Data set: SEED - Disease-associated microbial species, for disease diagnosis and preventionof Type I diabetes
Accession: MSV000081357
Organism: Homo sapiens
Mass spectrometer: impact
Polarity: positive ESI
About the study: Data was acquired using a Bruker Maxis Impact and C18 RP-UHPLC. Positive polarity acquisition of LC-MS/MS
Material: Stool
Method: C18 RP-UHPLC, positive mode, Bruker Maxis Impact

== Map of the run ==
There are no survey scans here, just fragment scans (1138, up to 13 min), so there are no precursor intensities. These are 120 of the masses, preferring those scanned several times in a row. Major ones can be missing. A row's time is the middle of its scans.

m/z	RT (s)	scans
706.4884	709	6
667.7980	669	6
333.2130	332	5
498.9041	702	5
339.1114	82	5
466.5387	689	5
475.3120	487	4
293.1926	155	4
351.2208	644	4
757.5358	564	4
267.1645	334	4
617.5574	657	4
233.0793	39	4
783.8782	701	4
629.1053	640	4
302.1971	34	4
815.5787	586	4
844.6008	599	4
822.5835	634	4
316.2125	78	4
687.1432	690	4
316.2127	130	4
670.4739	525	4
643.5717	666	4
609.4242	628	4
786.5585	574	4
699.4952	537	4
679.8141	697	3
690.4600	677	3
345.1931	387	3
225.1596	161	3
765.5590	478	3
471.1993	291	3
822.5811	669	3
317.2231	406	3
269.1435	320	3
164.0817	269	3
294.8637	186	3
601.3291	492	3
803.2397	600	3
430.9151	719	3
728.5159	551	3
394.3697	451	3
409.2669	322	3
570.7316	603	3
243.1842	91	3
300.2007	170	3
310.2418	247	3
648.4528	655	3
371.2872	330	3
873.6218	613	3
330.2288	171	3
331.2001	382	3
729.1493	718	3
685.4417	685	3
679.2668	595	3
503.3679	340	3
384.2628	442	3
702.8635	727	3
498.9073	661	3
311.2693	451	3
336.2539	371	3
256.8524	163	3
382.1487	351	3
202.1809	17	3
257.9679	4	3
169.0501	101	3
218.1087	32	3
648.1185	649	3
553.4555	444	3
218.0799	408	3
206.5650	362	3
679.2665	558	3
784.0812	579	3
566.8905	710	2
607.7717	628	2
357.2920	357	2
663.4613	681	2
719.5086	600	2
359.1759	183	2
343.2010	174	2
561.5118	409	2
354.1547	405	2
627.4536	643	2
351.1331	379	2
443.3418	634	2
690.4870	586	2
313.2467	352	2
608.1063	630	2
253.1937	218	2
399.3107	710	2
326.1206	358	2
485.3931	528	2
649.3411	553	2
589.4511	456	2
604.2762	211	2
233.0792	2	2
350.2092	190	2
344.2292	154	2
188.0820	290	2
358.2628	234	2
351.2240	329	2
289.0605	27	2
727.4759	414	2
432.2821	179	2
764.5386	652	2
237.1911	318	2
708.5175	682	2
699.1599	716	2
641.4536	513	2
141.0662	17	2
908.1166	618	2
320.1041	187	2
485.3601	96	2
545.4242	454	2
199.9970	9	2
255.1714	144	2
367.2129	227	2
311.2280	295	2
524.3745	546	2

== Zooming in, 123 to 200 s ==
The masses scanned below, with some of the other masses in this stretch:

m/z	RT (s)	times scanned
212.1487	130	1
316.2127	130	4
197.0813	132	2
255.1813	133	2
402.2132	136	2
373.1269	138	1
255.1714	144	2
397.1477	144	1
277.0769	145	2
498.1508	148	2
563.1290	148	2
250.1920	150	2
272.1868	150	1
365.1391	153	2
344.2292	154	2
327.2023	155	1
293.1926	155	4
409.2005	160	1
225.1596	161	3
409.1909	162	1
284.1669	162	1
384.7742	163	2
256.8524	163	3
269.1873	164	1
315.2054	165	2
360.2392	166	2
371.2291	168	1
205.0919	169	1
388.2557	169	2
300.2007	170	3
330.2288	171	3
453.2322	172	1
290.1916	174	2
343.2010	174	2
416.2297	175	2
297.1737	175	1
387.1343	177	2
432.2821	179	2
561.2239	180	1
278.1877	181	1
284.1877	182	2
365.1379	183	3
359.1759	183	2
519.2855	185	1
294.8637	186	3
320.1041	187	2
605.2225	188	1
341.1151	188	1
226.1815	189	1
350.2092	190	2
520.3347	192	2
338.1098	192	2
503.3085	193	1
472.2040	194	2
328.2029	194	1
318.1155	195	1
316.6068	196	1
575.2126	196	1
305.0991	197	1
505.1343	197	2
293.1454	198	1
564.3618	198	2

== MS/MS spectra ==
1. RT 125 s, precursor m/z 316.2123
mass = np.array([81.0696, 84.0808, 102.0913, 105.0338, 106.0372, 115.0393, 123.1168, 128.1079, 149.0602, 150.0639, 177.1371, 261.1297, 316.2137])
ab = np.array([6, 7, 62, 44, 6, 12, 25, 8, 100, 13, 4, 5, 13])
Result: Ion formula probably C16H30NO5+.
Peak assignments:
- 81.0696 = C6H9+
- 105.0338 = C7H5O+
- 115.0393 = C5H7O3+
- 123.1168 = C9H15+
- 149.0602 = C9H9O2+
- 316.2137 = precursor

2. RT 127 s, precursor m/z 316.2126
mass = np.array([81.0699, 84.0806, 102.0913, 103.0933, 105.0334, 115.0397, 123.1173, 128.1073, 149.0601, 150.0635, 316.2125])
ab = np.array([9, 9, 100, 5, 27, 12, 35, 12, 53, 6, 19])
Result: Ion C16H30NO5+, likely [M+H]+ of C16H29NO5; structure open.
Candidates for C16H29NO5 [M+H]+, with the chance of each:
- 0.21 COC(=O)CCC(=O)OCCN1C(C)(C)CC(O)CC1(C)C
- 0.06 COC(=O)CCC(=O)OC1CC(C)(C)N(CCO)C(C)(C)C1 (in silico)
- 0.73 something else
Peak assignments:
- 81.0699 = C6H9+
- 84.0806 = C5H10N+
- 102.0913 = C5H12NO+
- 105.0334 = C7H5O+
- 115.0397 = C5H7O3+
- 123.1173 = C9H15+
- 128.1073 = C7H14NO+
- 149.0601 = C9H9O2+
- 316.2125 = precursor

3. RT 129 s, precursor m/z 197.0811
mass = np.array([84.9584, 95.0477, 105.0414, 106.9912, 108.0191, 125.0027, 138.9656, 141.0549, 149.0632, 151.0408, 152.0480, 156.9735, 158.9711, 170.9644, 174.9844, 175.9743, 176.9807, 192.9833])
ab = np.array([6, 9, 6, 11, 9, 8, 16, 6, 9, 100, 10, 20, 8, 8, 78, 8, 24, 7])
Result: Ion formula probably C10H13O4+. Some main peaks are unassigned, so the spectrum may be mixed.

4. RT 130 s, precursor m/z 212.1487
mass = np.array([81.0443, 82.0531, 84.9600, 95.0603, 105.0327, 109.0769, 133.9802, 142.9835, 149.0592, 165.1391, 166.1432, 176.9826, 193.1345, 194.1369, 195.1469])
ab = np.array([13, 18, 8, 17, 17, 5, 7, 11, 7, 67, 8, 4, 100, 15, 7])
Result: Ion C11H19N2O2+, likely [M+H]+ of C11H18N2O2; structure open. What was isolated is the M+1 isotope of that ion.

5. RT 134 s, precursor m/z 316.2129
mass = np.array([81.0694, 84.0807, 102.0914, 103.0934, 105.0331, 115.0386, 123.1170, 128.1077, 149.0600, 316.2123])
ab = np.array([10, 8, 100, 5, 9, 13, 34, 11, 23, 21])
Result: Ion C16H30NO5+, likely [M+H]+ of C16H29NO5; structure open.
Candidates for C16H29NO5 [M+H]+, with the chance of each:
- 0.11 COC(=O)CCC(=O)OCCN1C(C)(C)CC(O)CC1(C)C
- 0.03 CC1(C)CC(OC(=O)CCCC(=O)O)CC(C)(C)N1CCO (in silico)
- 0.03 COC(=O)CCC(=O)OC1CC(C)(C)N(CCO)C(C)(C)C1 (in silico)
- 0.83 something else
Peak assignments:
- 81.0694 = C6H9+
- 84.0807 = C5H10N+
- 102.0914 = C5H12NO+
- 105.0331 = C7H5O+
- 115.0386 = C5H7O3+
- 123.1170 = C9H15+
- 128.1077 = C7H14NO+
- 149.0600 = C9H9O2+
- 316.2123 = precursor

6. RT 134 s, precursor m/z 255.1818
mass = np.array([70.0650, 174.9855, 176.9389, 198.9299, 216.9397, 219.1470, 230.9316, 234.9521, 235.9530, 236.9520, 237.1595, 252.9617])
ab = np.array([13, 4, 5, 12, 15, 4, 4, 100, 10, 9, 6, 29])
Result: Ion formula probably C12H23N4O2+. This ion alone may not settle the call. Some main peaks are unassigned, so the spectrum may be mixed.

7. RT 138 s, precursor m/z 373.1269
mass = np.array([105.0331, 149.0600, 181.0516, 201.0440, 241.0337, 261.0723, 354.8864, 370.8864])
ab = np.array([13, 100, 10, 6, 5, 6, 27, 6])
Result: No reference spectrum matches. Formula candidates: C15H21N2O9+ 0.11.

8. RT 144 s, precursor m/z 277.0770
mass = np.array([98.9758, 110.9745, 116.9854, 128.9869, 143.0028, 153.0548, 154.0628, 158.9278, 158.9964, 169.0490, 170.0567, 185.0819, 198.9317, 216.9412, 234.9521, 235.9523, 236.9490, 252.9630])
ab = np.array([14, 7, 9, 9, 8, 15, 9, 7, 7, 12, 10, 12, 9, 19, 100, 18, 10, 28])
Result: Ion formula probably C12H13N4O2S+. This scan alone may not settle the call. Some main peaks are unassigned, so the spectrum may be mixed.

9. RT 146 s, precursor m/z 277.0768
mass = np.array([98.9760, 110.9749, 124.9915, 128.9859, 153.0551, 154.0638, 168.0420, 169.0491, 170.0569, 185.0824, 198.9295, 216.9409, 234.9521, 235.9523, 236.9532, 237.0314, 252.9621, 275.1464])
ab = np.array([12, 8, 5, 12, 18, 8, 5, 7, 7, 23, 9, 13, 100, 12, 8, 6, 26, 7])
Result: Ion formula C12H13N4O2S+; adduct and structure open. This scan alone may not settle the call. Some main peaks are unassigned, so the spectrum may be mixed.

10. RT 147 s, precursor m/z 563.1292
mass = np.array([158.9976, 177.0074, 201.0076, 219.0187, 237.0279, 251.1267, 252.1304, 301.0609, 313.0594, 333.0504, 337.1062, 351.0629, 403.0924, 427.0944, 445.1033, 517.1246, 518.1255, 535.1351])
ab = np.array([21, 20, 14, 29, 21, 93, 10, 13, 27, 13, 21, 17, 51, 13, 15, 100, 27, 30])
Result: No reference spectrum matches. Formula candidates: C28H23N2O11+ 0.20. Neutral losses: CO to 535.1351, CH2O2 to 517.1246.

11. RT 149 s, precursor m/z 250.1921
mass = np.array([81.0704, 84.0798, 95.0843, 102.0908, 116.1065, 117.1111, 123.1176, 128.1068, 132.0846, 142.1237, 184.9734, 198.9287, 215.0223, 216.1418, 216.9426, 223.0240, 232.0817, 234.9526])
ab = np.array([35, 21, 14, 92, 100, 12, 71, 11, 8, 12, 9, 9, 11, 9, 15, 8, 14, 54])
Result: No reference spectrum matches. Formula candidates: C14H24N3O+ 0.46. Small ions: 123.1176 C9H15+, 84.0798 C5H10N+.

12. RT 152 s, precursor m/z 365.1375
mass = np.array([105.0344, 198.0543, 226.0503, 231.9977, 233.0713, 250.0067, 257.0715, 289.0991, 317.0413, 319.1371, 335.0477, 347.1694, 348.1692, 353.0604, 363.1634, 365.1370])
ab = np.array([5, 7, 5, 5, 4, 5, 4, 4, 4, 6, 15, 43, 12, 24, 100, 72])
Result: Ion formula C20H22NaO5+; adduct and structure open. This ion alone may not settle the call. Some main peaks are unassigned, so the spectrum may be mixed.

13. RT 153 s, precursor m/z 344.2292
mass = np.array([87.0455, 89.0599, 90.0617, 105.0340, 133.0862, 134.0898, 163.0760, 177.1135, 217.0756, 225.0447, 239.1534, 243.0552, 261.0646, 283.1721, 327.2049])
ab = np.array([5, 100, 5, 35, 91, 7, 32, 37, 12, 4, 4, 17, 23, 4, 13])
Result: Likely heptaethylene glycol, OCCOCCOCCOCCOCCOCCOCCO (C14H30O8, [M+NH4]+). Class: Organooxygen compounds.
Candidates for C14H30O8 [M+NH4]+, with the chance of each:
- 0.84 heptaethylene glycol, OCCOCCOCCOCCOCCOCCOCCO
- 0.16 something else
Peak assignments:
- 87.0455 = C4H7O2+
- 89.0599 = C4H9O2+ from *CCOCCO
- 105.0340 = C7H5O+
- 133.0862 = C6H13O3+ from *CCOCCOCCO
- 163.0760 = C10H11O2+
- 177.1135 = C8H17O4+ from *CCOCCOCCOCCO
- 283.1721 = C12H27O7+ from *OCCOCCOCCOCCOCCOCCO
- 327.2049 = C14H31O8+

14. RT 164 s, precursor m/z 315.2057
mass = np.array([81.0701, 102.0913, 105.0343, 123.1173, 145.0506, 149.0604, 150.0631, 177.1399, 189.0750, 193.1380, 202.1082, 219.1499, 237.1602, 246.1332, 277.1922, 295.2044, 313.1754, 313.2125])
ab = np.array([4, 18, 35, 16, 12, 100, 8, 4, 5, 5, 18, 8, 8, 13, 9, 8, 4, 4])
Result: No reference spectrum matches. Formula candidates: C19H27N2O2+ 0.31.

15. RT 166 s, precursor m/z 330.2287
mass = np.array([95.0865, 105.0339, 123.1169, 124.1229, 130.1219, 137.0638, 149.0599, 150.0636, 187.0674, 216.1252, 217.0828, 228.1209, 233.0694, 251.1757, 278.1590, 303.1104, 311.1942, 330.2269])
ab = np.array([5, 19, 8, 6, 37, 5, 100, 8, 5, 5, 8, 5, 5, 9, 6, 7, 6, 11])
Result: Ion formula probably C17H32NO5+.
Peak assignments:
- 95.0865 = C7H11+
- 105.0339 = C7H5O+
- 123.1169 = C9H15+
- 130.1219 = C7H16NO+
- 149.0599 = C9H9O2+
- 216.1252 = C10H18NO4+
- 228.1209 = C11H18NO4+
- 330.2269 = precursor

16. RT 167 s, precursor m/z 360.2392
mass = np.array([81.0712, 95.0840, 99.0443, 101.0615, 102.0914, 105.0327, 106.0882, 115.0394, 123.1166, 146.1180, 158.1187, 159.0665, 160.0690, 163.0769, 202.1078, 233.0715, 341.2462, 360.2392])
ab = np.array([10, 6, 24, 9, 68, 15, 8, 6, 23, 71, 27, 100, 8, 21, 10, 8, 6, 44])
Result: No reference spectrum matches. Formula candidates: C18H34NO6+ 0.63. If C18H34NO6+: fragment formulas: 202.1078 C9H16NO4+, 163.0769 C10H11O2+, 159.0665 C7H11O4+, 158.1187 C8H16NO2+, 146.1180 C7H16NO2+, 123.1166 C9H15+, 115.0394 C5H7O3+, 106.0882 C4H12NO2+, 105.0327 C7H5O+, 102.0914 C5H12NO+, 101.0615 C5H9O2+, 99.0443 C5H7O2+, 95.0840 C7H11+, 81.0712 C6H9+.

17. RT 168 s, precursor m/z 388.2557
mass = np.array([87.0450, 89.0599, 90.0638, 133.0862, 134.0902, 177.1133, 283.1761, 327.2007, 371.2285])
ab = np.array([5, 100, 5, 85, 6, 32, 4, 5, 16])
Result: Likely Octaethylene glycol, OCCOCCOCCOCCOCCOCCOCCOCCO (C16H34O9, [M+NH4]+).
Candidates for C16H34O9 [M+NH4]+, with the chance of each:
- 0.89 Octaethylene glycol, OCCOCCOCCOCCOCCOCCOCCOCCO
- 0.11 something else
Peak assignments:
- 87.0450 = C4H7O2+
- 89.0599 = C4H9O2+ from *CCOCCO
- 133.0862 = C6H13O3+ from *CCOCCOCCO
- 177.1133 = C8H17O4+ from *CCOCCOCCOCCO
- 283.1761 = C12H27O7+ from *OCCOCCOCCOCCOCCOCCO
- 327.2007 = C14H31O8+ from *OCCOCCOCCOCCOCCOCCOCCO
- 371.2285 = C16H35O9+

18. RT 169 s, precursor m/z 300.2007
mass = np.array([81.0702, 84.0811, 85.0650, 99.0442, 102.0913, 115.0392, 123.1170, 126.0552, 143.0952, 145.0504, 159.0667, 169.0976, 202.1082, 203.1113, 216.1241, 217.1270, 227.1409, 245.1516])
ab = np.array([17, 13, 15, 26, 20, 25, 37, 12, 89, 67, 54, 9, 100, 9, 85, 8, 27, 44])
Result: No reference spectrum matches. Formula: undetermined. Small ions: 84.0811 C5H10N+.

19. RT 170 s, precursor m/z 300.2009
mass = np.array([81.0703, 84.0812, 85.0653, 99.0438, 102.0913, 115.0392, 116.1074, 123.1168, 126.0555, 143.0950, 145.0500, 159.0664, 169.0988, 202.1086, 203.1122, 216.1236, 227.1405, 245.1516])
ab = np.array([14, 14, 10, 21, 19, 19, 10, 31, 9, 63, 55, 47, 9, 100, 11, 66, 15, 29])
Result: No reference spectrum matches. Formula: undetermined. Small ions: 84.0812 C5H10N+.

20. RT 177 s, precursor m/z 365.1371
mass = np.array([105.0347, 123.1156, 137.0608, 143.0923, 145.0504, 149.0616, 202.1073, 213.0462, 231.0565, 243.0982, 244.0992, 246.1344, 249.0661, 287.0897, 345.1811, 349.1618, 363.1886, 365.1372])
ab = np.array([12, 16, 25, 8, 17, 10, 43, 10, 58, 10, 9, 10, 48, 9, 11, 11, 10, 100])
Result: Ion formula probably C20H22NaO5+. This scan alone may not settle the call.

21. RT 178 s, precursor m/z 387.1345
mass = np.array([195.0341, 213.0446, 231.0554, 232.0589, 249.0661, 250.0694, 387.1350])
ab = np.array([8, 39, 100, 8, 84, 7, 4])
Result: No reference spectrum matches. Formula candidates: C20H20FN2O5+ 0.10.

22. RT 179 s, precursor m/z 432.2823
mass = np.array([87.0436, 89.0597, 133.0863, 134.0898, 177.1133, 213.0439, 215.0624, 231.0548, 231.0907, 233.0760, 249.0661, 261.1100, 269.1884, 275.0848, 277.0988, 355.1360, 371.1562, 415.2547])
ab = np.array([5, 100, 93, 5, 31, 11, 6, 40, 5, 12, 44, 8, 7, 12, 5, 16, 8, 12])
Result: Likely Nonaethylene glycol, OCCOCCOCCOCCOCCOCCOCCOCCOCCO (C18H38O10, [M+NH4]+).
Candidates for C18H38O10 [M+NH4]+, with the chance of each:
- 0.81 Nonaethylene glycol, OCCOCCOCCOCCOCCOCCOCCOCCOCCO
- 0.19 something else
Peak assignments:
- 87.0436 = C4H7O2+
- 89.0597 = C4H9O2+ from *CCOCCO
- 133.0863 = C6H13O3+ from *CCOCCOCCO
- 177.1133 = C8H17O4+ from *CCOCCOCCOCCO
- 415.2547 = C18H39O10+

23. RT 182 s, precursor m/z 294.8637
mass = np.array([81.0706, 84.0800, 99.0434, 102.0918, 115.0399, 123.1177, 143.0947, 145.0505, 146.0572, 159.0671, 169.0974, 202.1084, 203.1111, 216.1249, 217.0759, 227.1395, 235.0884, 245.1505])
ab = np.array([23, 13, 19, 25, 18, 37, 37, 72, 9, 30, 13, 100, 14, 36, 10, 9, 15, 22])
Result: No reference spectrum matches. Formula: undetermined. Small ions: 84.0800 C5H10N+, 81.0706 C6H9+.

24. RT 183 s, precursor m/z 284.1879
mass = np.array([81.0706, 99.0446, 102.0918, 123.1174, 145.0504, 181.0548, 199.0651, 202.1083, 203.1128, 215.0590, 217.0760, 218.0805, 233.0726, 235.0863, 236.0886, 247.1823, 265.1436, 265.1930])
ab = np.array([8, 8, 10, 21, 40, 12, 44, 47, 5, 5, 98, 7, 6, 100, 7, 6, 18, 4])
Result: Ion formula probably C15H26NO4+. This scan alone may not settle the call. Some main peaks are unassigned, so the spectrum may be mixed.

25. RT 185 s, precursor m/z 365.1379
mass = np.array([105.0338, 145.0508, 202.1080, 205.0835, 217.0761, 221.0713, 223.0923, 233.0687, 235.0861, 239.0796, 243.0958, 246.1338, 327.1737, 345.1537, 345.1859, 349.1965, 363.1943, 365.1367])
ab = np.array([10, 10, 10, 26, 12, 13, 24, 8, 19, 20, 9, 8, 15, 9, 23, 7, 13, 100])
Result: Ion formula probably C20H22NaO5+. This scan alone may not settle the call.

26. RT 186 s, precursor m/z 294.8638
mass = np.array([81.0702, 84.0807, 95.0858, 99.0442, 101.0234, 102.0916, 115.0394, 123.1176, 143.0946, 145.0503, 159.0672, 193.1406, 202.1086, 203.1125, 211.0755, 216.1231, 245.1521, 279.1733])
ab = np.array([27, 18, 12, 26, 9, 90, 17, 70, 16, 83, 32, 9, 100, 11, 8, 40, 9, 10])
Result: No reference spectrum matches. Formula: undetermined. Small ions: 84.0807 C5H10N+.

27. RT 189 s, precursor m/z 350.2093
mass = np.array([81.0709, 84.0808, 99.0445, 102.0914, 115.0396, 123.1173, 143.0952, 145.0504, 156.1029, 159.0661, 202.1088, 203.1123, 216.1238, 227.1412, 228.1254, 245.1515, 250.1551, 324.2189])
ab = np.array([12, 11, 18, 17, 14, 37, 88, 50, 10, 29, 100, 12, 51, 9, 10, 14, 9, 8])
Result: Ion formula probably C18H28N3O4+. This spectrum alone may not be enough to confirm it.
Peak assignments:
- 81.0709 = C6H9+
- 84.0808 = C5H10N+
- 99.0445 = C5H7O2+
- 102.0914 = C5H12NO+
- 115.0396 = C5H7O3+
- 123.1173 = C9H15+
- 145.0504 = C6H9O4+
- 156.1029 = C8H14NO2+
- 159.0661 = C7H11O4+
- 202.1088 = C9H16NO4+
- 216.1238 = C10H18NO4+
- 250.1551 = C13H20N3O2+

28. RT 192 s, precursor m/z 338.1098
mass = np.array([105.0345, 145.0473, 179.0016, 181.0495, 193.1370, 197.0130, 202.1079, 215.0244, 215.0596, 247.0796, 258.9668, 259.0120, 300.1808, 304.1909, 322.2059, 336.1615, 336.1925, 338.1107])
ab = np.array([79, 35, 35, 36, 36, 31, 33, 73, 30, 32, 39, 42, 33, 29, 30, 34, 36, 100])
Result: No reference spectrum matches. Formula candidates: C14H22NNaO5P+ 0.09.

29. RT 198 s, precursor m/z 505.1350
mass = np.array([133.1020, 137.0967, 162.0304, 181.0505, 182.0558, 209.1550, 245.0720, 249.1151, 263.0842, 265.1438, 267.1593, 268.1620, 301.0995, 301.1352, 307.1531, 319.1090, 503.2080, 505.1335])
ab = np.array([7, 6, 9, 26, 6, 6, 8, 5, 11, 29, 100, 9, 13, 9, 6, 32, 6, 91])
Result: Ion formula probably C22H26NaO12+. This scan alone may not settle the call.
Candidates for C22H26O12 [M+Na]+, with the chance of each:
- 0.07 4-Hydroxy-2-methoxyphenol 1-O-(6-O-syringoyl)glucoside, COc1cc(O)ccc1OC1OC(COC(=O)c2cc(OC)c(O)c(OC)c2)C(O)C(O)C1O
- 0.06 COc1cc(OC2OC(COC(=O)c3cc(OC)c(O)c(OC)c3)C(O)C(O)C2O)ccc1O
- 0.87 something else
Peak assignments:
- 133.1020 = C10H13+
- 137.0967 = C9H13O+
- 181.0505 = C9H9O4+
- 209.1550 = C13H21O2+
- 249.1151 = C14H17O4+
- 505.1335 = precursor

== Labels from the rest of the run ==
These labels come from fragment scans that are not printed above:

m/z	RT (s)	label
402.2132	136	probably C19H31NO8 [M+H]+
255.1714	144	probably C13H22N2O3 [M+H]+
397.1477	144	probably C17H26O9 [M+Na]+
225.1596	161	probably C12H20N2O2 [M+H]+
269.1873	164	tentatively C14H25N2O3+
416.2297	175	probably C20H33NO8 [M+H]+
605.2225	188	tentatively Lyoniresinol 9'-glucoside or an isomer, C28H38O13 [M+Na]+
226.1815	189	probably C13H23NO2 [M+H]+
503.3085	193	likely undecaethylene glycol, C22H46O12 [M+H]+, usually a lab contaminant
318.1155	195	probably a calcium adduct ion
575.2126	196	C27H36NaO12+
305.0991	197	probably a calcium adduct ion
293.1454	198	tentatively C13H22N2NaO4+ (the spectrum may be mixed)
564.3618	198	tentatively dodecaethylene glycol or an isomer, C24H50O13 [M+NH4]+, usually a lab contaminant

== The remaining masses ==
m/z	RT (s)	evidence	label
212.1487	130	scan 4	perhaps an isotope peak of C11H19N2O2+
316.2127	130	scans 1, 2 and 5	probably C16H29NO5 [M+H]+
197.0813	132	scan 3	tentatively C10H13O4+ (the spectrum may be mixed)
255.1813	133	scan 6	tentatively C12H23N4O2+ (the spectrum may be mixed)
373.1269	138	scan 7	unknown
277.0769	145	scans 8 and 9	tentatively C12H13N4O2S+ (the spectrum may be mixed)
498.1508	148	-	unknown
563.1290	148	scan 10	unknown
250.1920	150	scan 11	unknown
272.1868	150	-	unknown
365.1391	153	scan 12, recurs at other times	probably C20H22NaO5+ (the spectrum may be mixed) (perhaps background, or a peak's tail)
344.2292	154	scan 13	likely heptaethylene glycol, C14H30O8 [M+NH4]+, usually a lab contaminant
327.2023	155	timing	probably [M+H]+ of the molecule that gives 344.2292 (likely heptaethylene glycol), usually a lab contaminant
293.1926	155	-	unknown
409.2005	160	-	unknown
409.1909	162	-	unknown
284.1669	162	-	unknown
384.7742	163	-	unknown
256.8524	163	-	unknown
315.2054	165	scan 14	unknown
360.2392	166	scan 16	unknown
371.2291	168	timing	probably [M+H]+ of the molecule that gives 388.2557 (likely Octaethylene glycol), usually a lab contaminant
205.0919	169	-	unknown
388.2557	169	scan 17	likely Octaethylene glycol, C16H34O9 [M+NH4]+, usually a lab contaminant
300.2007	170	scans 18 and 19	unknown
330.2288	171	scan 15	tentatively C17H32NO5+
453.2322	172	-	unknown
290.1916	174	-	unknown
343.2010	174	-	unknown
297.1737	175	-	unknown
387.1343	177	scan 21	unknown
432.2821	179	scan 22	likely Nonaethylene glycol, C18H38O10 [M+NH4]+, usually a lab contaminant
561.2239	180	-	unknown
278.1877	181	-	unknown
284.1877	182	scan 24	tentatively C15H26NO4+ (the spectrum may be mixed)
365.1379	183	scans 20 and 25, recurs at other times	tentatively C20H22NaO5+ (perhaps background, or a peak's tail)
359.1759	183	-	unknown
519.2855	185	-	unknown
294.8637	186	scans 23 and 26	unknown
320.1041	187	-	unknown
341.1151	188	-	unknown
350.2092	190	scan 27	tentatively C18H28N3O4+
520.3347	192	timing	probably [M+NH4]+ of the molecule that gives 503.3085 (likely undecaethylene glycol), usually a lab contaminant
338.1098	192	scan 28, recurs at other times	unknown (perhaps background, or a peak's tail)
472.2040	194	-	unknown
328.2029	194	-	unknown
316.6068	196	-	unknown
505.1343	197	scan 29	tentatively C22H26NaO12+

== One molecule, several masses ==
- At 154 s, 2 masses probably come from one molecule, likely heptaethylene glycol (C14H30O8), usually a lab contaminant: 344.2292 [M+NH4]+ and 327.2023 [M+H]+.
- At 169 s, 2 masses probably come from one molecule, likely Octaethylene glycol (C16H34O9), usually a lab contaminant: 388.2557 [M+NH4]+ and 371.2291 [M+H]+.
- At 193 s, 2 masses probably come from one molecule, likely undecaethylene glycol (C22H46O12), usually a lab contaminant: 503.3085 [M+H]+ and 520.3347 [M+NH4]+.